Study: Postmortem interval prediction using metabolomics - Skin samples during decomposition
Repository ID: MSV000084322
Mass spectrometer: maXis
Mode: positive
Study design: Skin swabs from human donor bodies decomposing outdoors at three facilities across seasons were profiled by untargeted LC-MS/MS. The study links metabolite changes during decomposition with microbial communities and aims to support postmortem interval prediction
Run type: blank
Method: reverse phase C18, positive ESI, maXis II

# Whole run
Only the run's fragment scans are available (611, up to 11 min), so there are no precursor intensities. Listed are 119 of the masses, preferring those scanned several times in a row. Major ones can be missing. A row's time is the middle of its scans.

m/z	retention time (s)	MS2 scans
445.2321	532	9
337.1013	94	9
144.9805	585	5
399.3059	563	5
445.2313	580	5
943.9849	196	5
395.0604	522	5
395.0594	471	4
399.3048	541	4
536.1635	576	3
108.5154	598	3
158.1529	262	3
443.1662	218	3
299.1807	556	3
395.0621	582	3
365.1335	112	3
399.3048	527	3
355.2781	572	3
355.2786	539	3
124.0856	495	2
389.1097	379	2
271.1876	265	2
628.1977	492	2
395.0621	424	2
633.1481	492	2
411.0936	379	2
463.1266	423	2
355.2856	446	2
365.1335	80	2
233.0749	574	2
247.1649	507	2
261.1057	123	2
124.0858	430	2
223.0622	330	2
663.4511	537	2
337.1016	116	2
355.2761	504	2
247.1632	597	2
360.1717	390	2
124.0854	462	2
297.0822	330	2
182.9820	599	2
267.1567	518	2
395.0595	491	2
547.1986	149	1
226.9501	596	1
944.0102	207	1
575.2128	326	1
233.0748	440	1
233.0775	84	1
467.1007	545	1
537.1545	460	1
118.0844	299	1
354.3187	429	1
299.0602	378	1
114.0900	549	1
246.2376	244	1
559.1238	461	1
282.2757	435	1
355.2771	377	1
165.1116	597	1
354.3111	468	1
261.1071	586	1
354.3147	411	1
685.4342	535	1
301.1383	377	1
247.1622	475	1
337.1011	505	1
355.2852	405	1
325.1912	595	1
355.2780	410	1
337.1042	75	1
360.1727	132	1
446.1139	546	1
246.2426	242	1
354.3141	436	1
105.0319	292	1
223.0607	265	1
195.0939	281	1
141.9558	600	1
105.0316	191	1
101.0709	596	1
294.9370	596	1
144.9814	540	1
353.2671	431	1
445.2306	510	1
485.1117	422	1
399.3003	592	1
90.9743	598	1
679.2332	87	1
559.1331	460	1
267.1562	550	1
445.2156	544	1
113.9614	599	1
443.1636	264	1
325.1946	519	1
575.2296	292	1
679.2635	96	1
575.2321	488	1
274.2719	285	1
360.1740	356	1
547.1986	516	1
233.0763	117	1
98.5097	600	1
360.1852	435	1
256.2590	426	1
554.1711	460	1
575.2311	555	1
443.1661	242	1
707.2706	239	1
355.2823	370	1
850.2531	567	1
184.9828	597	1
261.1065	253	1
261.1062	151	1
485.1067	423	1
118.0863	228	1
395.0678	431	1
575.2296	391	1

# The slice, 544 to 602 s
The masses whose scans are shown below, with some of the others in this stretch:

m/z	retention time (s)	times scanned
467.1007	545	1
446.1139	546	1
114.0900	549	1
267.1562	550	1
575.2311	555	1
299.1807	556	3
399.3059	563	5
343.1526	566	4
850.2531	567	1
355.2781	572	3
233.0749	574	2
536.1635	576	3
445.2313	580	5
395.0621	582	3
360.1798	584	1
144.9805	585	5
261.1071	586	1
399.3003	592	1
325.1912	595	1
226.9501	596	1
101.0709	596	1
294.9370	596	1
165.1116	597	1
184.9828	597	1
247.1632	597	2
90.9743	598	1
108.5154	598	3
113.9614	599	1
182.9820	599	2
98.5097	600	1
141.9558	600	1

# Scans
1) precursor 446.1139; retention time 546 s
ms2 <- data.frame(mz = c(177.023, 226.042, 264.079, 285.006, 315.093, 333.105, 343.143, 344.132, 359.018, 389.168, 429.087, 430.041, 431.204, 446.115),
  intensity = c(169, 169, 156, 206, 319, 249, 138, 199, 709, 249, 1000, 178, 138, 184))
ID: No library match. No formula scored well. Losses from the precursor: NH3 to 429.087.

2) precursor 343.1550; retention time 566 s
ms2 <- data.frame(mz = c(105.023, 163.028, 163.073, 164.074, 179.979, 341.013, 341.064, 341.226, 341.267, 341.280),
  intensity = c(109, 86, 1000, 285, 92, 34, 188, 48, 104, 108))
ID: Composition C20H23O5+; not identified further. A better scan would help confirm this. Much of the strong signal is not assigned to this ion.

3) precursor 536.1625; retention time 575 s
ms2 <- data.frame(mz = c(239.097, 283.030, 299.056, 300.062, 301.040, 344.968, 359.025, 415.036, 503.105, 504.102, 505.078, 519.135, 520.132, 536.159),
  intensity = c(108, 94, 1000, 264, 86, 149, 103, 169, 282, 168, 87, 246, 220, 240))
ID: Reads as siloxane background ion. A better scan would help confirm this.

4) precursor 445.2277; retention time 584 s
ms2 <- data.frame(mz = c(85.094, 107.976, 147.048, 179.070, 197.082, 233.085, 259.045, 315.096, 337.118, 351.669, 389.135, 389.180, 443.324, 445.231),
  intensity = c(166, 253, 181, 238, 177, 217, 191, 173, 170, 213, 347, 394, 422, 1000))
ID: Ion formula probably C20H39NaO7P+. A better scan would help confirm this. Much of the strong signal is not assigned to this ion.

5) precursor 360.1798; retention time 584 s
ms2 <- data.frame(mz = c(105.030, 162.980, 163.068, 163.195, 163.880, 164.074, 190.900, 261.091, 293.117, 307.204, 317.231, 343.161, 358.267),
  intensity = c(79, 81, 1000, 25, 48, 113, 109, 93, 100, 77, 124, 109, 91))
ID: Ion formula probably C20H26NO5+. A better scan would help confirm this. Much of the strong signal is not assigned to this ion.

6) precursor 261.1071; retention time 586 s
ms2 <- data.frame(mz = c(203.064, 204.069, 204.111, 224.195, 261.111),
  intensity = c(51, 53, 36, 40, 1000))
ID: Composition C13H18NaO4+; not identified further. This ion alone may not settle the call.

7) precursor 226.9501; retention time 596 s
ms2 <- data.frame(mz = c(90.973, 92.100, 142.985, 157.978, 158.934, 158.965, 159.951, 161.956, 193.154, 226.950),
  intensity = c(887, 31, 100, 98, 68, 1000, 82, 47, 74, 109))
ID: Reads as salt cluster ion.

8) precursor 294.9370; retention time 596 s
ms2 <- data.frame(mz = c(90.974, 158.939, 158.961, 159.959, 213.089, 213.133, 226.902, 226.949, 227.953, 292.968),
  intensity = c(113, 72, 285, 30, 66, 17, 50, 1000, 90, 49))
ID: Reads as salt cluster ion.

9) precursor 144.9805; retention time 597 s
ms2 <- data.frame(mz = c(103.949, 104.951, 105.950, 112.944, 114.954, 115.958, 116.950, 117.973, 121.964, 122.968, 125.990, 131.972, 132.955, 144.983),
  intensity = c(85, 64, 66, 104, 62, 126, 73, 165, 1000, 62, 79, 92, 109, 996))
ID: Likely iron adduct ion: FeC3H7NO2+. A better scan would help confirm this.

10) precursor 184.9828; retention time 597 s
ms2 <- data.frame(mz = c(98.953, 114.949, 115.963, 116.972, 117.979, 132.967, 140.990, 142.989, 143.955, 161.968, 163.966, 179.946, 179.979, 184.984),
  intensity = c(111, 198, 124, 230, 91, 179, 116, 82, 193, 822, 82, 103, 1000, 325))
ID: Reads as inorganic or metal-containing ion. A better scan would help confirm this.

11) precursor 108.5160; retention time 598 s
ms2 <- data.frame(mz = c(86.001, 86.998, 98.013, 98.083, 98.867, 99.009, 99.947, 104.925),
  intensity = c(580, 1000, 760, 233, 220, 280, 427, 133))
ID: Reads as inorganic or metal-containing ion. A better scan would help confirm this.

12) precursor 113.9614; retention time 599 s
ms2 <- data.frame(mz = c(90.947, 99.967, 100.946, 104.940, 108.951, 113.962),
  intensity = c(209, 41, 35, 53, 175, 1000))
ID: Reads as inorganic or metal-containing ion. A better scan would help confirm this.

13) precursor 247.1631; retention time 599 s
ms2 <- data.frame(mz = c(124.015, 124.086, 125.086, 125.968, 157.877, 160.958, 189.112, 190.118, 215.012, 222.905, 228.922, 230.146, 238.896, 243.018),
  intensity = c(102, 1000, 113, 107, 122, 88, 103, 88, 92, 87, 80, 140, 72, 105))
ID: Composition C12H19N6+; not identified further. A better scan would help confirm this.

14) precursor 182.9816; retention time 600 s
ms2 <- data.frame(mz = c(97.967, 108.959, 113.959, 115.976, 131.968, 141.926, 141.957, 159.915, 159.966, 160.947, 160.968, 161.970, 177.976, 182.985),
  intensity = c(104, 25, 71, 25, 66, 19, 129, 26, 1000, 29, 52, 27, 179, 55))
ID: Reads as inorganic or metal-containing ion.

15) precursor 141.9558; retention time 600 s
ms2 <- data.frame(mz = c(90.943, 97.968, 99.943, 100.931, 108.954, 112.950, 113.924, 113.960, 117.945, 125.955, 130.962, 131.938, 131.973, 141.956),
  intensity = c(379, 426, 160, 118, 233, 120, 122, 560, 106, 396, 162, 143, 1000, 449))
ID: Reads as inorganic or metal-containing ion. A better scan would help confirm this.

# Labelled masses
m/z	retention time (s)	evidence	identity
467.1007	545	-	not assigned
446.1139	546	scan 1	not assigned
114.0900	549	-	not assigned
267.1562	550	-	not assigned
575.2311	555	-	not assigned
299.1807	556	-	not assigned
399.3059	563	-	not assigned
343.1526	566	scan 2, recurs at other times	probably C20H23O5+ (the spectrum may be mixed) (perhaps background, or a peak's tail)
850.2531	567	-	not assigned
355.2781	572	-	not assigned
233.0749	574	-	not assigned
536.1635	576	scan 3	probably a siloxane background ion
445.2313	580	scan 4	tentatively C20H39NaO7P+ (the spectrum may be mixed)
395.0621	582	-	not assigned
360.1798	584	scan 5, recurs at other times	tentatively C20H26NO5+ (the spectrum may be mixed) (perhaps background, or a peak's tail)
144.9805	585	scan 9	probably an iron adduct ion
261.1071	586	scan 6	probably C13H18NaO4+
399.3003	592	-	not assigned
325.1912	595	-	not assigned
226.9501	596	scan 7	probably a salt cluster ion
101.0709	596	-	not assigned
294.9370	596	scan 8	probably a salt cluster ion
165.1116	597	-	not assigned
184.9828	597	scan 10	probably an inorganic or metal-containing ion
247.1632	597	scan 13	probably C12H19N6+
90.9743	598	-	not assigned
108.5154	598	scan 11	probably an inorganic or metal-containing ion
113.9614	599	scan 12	probably an inorganic or metal-containing ion
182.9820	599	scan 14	probably an inorganic or metal-containing ion
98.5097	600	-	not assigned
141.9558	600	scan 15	probably an inorganic or metal-containing ion